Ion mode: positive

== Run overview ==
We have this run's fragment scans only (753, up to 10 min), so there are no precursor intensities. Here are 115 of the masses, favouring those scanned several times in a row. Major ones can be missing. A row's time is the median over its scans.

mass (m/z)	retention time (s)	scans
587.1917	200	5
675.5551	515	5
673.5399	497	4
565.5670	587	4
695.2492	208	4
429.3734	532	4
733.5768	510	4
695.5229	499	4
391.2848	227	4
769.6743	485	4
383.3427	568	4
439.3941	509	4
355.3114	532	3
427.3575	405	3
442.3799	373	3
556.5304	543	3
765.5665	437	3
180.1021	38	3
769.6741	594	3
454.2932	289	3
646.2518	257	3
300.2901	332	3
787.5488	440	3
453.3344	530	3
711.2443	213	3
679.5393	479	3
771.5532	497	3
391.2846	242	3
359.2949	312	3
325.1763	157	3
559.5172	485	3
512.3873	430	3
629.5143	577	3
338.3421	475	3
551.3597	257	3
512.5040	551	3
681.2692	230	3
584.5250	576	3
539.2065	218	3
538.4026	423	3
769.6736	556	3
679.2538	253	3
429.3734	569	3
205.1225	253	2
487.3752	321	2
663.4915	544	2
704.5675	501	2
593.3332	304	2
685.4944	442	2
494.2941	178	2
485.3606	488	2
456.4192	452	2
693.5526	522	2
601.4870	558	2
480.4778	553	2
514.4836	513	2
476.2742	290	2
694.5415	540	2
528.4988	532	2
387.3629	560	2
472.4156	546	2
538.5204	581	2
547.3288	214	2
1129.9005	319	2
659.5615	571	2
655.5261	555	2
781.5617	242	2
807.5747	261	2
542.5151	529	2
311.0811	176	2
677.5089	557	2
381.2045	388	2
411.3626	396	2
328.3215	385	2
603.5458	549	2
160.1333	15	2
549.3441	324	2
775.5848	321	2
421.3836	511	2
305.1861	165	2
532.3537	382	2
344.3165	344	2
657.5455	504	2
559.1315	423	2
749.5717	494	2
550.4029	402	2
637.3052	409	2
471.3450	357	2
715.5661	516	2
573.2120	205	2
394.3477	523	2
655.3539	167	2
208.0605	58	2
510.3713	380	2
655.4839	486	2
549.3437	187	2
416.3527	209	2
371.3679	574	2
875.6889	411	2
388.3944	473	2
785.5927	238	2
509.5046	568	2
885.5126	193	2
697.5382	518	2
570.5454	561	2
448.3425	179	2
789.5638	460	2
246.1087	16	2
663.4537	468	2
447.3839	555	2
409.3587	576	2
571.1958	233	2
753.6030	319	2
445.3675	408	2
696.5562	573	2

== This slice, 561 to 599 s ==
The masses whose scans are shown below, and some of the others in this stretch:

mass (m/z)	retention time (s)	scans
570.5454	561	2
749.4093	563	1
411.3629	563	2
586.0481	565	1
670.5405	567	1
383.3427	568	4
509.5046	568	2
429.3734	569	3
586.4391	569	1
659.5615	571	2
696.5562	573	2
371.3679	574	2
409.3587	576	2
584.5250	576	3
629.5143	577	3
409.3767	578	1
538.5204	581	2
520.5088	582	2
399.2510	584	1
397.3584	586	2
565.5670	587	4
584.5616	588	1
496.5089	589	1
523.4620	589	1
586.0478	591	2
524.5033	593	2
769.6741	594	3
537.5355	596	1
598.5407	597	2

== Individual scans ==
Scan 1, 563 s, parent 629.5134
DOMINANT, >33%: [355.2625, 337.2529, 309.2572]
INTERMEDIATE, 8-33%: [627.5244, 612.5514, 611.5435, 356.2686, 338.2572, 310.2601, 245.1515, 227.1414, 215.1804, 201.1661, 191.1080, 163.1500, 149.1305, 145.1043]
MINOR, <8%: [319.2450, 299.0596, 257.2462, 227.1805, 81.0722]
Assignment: Unknown.

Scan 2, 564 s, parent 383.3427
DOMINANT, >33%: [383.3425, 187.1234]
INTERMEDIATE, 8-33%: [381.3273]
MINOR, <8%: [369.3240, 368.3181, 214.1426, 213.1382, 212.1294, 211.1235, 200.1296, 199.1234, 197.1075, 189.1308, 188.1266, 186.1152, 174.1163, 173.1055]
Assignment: Tentative composition C26H43N2+. (p = 0.84).
Fragment ions:
- 383.3425 C26H43N2+ (precursor)
- 368.3181 C25H40N2+•
- 213.1382 C14H17N2+
- 199.1234 C13H15N2+
- 187.1234 C12H15N2+

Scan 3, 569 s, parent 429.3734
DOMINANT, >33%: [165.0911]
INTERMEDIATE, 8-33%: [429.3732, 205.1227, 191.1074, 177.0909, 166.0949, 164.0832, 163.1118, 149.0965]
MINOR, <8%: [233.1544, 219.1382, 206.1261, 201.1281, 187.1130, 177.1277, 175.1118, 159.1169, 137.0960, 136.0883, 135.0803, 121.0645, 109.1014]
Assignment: Likely formula C29H48O2 ([M+H]+, ion C29H49O2+). (p = 0.74).
Fragment ions:
- 429.3732 C29H49O2+ (precursor)
- 219.1382 C14H19O2+
- 205.1227 C13H17O2+
- 191.1074 C12H15O2+
- 177.0909 C11H13O2+
- 175.1118 C12H15O+
- 165.0911 C10H13O2+
- 163.1118 C11H15O+
- 149.0965 C10H13O+
- 137.0960 C9H13O+

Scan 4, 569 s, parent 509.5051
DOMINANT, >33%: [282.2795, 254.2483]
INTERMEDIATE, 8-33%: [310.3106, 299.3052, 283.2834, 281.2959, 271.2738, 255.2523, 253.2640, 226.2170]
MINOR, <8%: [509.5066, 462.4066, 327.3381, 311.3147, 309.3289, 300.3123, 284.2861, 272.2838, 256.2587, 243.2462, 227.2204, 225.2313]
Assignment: [M+H]+ of C32H64N2O2; a weak lead is N-[2-(tetradecanoylamino)ethyl]hexadecanamide, CCCCCCCCCCCCCCCC(=O)NCCNC(=O)CCCCCCCCCCCCC or something close to it. (p = 0.50). Class: Fatty Acyls.
Fragment ions:
- 509.5066 C32H65N2O2+ (precursor)
- 327.3381 C20H43N2O+
- 310.3106 C20H40NO+
- 299.3052 C18H39N2O+
- 282.2795 C18H36NO+
- 281.2959 C18H37N2+
- 271.2738 C16H35N2O+
- 254.2483 C16H32NO+
- 253.2640 C16H33N2+
- 226.2170 C14H28NO+

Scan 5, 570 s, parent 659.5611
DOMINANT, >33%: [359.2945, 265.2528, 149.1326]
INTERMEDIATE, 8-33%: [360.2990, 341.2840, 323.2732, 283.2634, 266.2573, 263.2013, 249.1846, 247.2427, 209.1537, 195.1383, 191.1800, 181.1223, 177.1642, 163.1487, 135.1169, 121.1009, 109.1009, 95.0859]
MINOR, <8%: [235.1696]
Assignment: Likely formula C42H74O5 ([M+H]+, ion C42H75O5+). (p = 0.87).
Fragment ions:
- 359.2945 C24H39O2+
- 341.2840 C24H37O+
- 323.2732 C24H35+
- 283.2634 C18H35O2+
- 265.2528 C18H33O+
- 263.2013 C17H27O2+
- 249.1846 C16H25O2+
- 247.2427 C18H31+
- 235.1696 C15H23O2+
- 209.1537 C13H21O2+
- 195.1383 C12H19O2+
- 191.1800 C14H23+
- 181.1223 C11H17O2+
- 177.1642 C13H21+
- 163.1487 C12H19+
- 149.1326 C11H17+
- 135.1169 C10H15+
- 121.1009 C9H13+
- 109.1009 C8H13+
- 95.0859 C7H11+

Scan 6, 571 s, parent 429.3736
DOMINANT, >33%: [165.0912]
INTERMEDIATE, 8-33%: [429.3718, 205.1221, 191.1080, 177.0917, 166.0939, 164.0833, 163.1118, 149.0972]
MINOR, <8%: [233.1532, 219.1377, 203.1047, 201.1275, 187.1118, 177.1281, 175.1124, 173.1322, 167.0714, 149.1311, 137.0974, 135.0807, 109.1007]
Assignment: Likely formula C29H48O2 ([M+H]+, ion C29H49O2+). (p = 0.73). Class: Prenol lipids.
Fragment ions:
- 429.3718 C29H49O2+ (precursor)
- 219.1377 C14H19O2+
- 205.1221 C13H17O2+
- 187.1118 C13H15O+
- 177.0917 C11H13O2+
- 165.0912 C10H13O2+
- 164.0833 C10H12O2+•
- 163.1118 C11H15O+
- 149.0972 C10H13O+

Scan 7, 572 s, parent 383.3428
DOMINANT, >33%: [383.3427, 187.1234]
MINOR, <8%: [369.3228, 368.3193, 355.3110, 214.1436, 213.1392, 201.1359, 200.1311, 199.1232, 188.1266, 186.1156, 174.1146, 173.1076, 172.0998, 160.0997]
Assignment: Tentative composition C26H43N2+. (p = 0.82).
Fragment ions:
- 383.3427 C26H43N2+ (precursor)
- 368.3193 C25H40N2+•
- 213.1392 C14H17N2+
- 199.1232 C13H15N2+
- 187.1234 C12H15N2+
- 173.1076 C11H13N2+

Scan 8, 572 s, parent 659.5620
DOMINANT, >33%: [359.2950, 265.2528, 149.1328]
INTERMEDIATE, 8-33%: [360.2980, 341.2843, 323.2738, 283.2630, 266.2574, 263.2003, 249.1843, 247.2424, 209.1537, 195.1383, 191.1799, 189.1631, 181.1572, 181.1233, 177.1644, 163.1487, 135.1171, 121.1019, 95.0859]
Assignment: Likely formula C42H74O5 ([M+H]+, ion C42H75O5+). (p = 0.86).
Fragment ions:
- 359.2950 C24H39O2+
- 341.2843 C24H37O+
- 323.2738 C24H35+
- 283.2630 C18H35O2+
- 265.2528 C18H33O+
- 263.2003 C17H27O2+
- 249.1843 C16H25O2+
- 247.2424 C18H31+
- 209.1537 C13H21O2+
- 195.1383 C12H19O2+
- 191.1799 C14H23+
- 189.1631 C14H21+
- 181.1233 C11H17O2+
- 177.1644 C13H21+
- 163.1487 C12H19+
- 149.1328 C11H17+
- 135.1171 C10H15+
- 121.1019 C9H13+
- 95.0859 C7H11+

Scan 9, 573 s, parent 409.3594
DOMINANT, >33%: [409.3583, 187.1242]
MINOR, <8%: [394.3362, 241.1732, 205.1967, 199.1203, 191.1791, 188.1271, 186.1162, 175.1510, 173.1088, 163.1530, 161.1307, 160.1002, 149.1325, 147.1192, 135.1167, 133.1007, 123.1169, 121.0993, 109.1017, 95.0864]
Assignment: By mass alone: 149.1325 C11H17+, 135.1167 C10H15+, 123.1169 C9H15+, 109.1017 C8H13+.

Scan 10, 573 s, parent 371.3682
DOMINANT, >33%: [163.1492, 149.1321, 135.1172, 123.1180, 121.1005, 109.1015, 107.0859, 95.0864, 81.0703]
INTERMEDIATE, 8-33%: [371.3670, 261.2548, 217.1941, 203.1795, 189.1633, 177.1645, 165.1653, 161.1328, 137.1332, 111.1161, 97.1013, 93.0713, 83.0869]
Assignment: Composition C27H47+; not identified further. (p = 1.00).
Fragment ions:
- 371.3670 C27H47+ (precursor)
- 203.1795 C15H23+
- 189.1633 C14H21+
- 177.1645 C13H21+
- 163.1492 C12H19+
- 161.1328 C12H17+
- 149.1321 C11H17+
- 137.1332 C10H17+
- 135.1172 C10H15+
- 123.1180 C9H15+
- 121.1005 C9H13+
- 111.1161 C8H15+
- 109.1015 C8H13+
- 107.0859 C8H11+
- 97.1013 C7H13+
- 95.0864 C7H11+
- 81.0703 C6H9+

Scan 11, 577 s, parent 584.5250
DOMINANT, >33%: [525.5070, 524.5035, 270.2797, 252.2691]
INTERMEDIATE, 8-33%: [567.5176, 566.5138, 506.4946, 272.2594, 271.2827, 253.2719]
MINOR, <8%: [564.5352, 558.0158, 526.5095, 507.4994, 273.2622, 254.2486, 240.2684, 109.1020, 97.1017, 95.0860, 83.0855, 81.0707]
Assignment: Likely formula C35H69NO5 ([M+H]+, ion C35H70NO5+). (p = 0.99).
Fragment ions:
- 566.5138 C35H68NO4+
- 524.5035 C33H66NO3+
- 506.4946 C33H64NO2+
- 272.2594 C16H34NO2+
- 270.2797 C17H36NO+
- 252.2691 C17H34N+
- 240.2684 C16H34N+
- 109.1020 C8H13+
- 95.0860 C7H11+

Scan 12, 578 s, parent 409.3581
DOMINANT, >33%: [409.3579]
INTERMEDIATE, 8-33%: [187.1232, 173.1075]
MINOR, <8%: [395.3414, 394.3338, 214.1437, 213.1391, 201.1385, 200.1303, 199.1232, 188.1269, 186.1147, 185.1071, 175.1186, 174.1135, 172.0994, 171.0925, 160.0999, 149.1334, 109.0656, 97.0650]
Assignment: Candidate ion formulas, none certain: C28H45N2+, score 0.61. Under C28H45N2+: assigned product ions: 213.1391 C14H17N2+, 199.1232 C13H15N2+, 187.1232 C12H15N2+, 185.1071 C12H13N2+, 173.1075 C11H13N2+.

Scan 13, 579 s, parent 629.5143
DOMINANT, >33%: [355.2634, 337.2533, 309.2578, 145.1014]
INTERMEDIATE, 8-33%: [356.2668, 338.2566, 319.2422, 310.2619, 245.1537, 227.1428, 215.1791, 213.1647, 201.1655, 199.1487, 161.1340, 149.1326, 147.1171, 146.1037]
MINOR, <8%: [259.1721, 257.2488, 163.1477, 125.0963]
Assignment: Likely formula C40H68O5 ([M+H]+, ion C40H69O5+). (p = 0.93).
Structure candidates for C40H68O5 [M+H]+, most likely first:
- CCCCCCCCCCCCCCCC(=O)OC1CCC2(C)C(CCC3C2CC(=O)C2(C)C(C(C)CCC(=O)O)CCC32)C1 (in silico) (15%)
- CCCCCCCCCCCCCCCC(=O)OC(=O)CCC(C)C1CCC2C3CCC4CC(O)CCC4(C)C3CC(=O)C12C (in silico) (3%)
- something else (82%)
Fragment ions:
- 355.2634 C24H35O2+
- 337.2533 C24H33O+
- 319.2422 C24H31+
- 309.2578 C23H33+
- 257.2488 C16H33O2+
- 245.1537 C16H21O2+
- 227.1428 C16H19O+
- 215.1791 C16H23+
- 213.1647 C16H21+
- 199.1487 C15H19+
- 163.1477 C12H19+
- 149.1326 C11H17+
- 147.1171 C11H15+
- 145.1014 C11H13+
- 125.0963 C8H13O+

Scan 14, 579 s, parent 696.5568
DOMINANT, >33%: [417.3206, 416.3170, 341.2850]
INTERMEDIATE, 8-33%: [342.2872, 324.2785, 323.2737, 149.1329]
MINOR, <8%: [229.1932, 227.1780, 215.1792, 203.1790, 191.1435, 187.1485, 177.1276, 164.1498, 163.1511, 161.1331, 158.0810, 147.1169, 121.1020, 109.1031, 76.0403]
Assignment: [M+H]+ of C44H73NO5; probably CCCCCC=CCC=CCCCCCCCC(=O)OC1CCC2(C)C(CCC3C2CCC2(C)C(C(C)CCC(=O)NCC(=O)O)CCC32)C1 or a near isomer. (p = 0.71).
Fragment ions:
- 416.3170 C26H42NO3+
- 341.2850 C24H37O+
- 323.2737 C24H35+
- 215.1792 C16H23+
- 203.1790 C15H23+
- 191.1435 C13H19O+
- 187.1485 C14H19+
- 177.1276 C12H17O+
- 161.1331 C12H17+
- 158.0810 C7H12NO3+
- 149.1329 C11H17+
- 147.1169 C11H15+
- 121.1020 C9H13+
- 76.0403 C2H6NO2+

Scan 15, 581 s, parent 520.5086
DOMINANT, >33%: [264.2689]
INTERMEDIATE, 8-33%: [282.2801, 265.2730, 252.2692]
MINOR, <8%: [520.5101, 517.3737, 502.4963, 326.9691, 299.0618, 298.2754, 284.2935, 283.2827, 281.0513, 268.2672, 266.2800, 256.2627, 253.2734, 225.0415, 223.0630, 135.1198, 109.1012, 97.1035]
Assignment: The fragments point to ceramide: Cer 18:1;O2/16:0, C34H67NO3, [M+H-H2O]+. Double-bond positions are not determined.
Fragment ions:
- 520.5101 C34H66NO2+ (precursor)
- 282.2801 C18H36NO+
- 264.2689 C18H34N+
- 252.2692 C17H34N+

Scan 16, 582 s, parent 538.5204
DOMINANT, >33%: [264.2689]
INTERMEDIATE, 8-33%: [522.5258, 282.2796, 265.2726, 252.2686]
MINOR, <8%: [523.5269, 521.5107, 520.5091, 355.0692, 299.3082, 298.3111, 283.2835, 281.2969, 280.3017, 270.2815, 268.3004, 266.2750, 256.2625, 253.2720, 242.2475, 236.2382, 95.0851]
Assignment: Appears at about the same time as scan 15, and together they fit one molecule, C34H67NO3, as [M+H-H2O]+ there and [M+H]+ here. The fragments point to ceramide: Cer 18:1;O2/16:0, C34H67NO3, [M+H]+.
Fragment ions:
- 282.2796 C18H36NO+
- 264.2689 C18H34N+
- 252.2686 C17H34N+

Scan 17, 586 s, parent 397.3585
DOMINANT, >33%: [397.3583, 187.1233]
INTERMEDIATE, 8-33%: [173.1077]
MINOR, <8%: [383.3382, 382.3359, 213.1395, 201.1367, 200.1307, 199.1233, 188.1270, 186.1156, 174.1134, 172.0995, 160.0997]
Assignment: Candidate ion formulas, none certain: C27H45N2+, score 0.82. If right, neutral C27H44N2, [M+H]+. Under C27H45N2+: fragments: 213.1395 C14H17N2+, 199.1233 C13H15N2+, 187.1233 C12H15N2+, 173.1077 C11H13N2+.

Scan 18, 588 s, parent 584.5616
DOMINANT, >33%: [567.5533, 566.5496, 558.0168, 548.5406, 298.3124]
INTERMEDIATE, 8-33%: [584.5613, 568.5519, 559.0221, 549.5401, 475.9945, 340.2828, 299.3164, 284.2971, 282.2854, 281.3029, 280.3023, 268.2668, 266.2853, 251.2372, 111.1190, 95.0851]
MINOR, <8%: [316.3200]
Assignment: Composition C36H74NO4+; not identified further. A better scan would help confirm this.

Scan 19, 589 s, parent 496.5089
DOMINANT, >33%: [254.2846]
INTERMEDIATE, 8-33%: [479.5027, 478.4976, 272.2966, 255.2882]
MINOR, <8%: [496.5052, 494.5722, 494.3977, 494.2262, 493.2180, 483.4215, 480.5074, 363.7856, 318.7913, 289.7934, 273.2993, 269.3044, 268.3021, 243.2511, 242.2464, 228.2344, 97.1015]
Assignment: Likely formula C32H65NO2 ([M+H]+, ion C32H66NO2+). (p = 0.76).
Fragment ions:
- 496.5052 C32H66NO2+ (precursor)
- 478.4976 C32H64NO+
- 254.2846 C17H36N+

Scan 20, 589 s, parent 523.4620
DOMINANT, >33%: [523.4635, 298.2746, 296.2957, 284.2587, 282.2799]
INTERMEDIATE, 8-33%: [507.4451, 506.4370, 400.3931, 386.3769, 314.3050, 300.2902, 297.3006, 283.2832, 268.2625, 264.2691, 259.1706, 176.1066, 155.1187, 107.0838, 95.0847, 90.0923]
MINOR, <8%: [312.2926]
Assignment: No confident match or formula.

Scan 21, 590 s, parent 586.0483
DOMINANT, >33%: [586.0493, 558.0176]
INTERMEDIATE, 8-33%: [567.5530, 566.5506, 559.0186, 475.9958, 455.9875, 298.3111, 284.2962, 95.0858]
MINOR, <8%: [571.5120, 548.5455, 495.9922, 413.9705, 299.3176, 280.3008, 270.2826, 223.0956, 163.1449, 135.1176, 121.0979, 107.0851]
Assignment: Mass differences fit C2H4 to 558.0176. By mass alone: 95.0858 C7H11+.

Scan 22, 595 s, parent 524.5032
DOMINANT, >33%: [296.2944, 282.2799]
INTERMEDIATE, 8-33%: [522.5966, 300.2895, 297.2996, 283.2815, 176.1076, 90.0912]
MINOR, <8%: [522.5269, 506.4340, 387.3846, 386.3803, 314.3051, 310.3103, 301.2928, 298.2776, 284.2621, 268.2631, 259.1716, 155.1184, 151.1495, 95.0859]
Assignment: Composition C33H66NO3+; not identified further. (p = 0.98).
Fragment ions:
- 314.3051 C19H40NO2+
- 310.3103 C20H40NO+
- 300.2895 C18H38NO2+
- 296.2944 C19H38NO+
- 282.2799 C18H36NO+
- 268.2631 C17H34NO+
- 90.0912 C4H12NO+

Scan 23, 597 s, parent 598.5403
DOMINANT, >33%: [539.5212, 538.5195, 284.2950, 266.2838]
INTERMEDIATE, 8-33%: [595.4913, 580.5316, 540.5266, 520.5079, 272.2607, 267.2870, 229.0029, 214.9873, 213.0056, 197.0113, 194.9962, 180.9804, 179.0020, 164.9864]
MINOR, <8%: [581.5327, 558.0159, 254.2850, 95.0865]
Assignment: Likely the lipid Cer 36:1;O4 (C36H71NO5, [M+H]+). (p = 0.75).
Fragment ions:
- 580.5316 C36H70NO4+
- 538.5195 C34H68NO3+
- 520.5079 C34H66NO2+
- 284.2950 C18H38NO+
- 266.2838 C18H36N+
- 254.2850 C17H36N+
- 95.0865 C7H11+

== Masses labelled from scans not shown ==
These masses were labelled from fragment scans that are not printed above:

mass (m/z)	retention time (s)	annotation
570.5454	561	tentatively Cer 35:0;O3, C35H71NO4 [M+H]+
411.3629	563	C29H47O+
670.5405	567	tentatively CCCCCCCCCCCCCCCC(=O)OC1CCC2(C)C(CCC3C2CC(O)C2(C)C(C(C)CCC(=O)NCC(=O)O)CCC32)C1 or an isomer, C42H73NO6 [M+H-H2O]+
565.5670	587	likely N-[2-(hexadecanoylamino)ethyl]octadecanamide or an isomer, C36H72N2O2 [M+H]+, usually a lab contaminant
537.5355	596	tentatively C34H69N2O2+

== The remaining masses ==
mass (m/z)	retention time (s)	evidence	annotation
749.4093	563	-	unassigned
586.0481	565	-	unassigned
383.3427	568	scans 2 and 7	tentatively C26H43N2+
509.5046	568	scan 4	tentatively N-[2-(tetradecanoylamino)ethyl]hexadecanamide or an isomer, C32H64N2O2 [M+H]+, usually a lab contaminant
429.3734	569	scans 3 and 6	probably C29H48O2 [M+H]+
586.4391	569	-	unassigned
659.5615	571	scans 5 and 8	probably C42H74O5 [M+H]+
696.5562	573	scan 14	likely CCCCCC=CCC=CCCCCCCCC(=O)OC1CCC2(C)C(CCC3C2CCC2(C)C(C(C)CCC(=O)NCC(=O)O)CCC32)C1 or an isomer, C44H73NO5 [M+H]+
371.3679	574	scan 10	C27H47+
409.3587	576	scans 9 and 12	unassigned
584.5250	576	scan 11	probably C35H69NO5 [M+H]+
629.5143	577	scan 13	probably C40H68O5 [M+H]+
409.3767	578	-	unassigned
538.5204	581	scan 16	Cer 18:1;O2/16:0, C34H67NO3 [M+H]+
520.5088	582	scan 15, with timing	probably [M+H-H2O]+ of the molecule that gives 538.5204 (Cer 18:1;O2/16:0)
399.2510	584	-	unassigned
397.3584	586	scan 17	unassigned
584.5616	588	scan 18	probably C36H74NO4+
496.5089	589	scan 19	probably C32H65NO2 [M+H]+
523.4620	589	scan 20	unassigned
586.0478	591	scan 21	unassigned
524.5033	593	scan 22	C33H66NO3+
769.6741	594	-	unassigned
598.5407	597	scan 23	likely Cer 36:1;O4, C36H71NO5 [M+H]+

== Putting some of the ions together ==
- At 581 s, 2 masses probably come from one molecule, Cer 18:1;O2/16:0 (C34H67NO3): 538.5204 [M+H]+ and 520.5088 [M+H-H2O]+.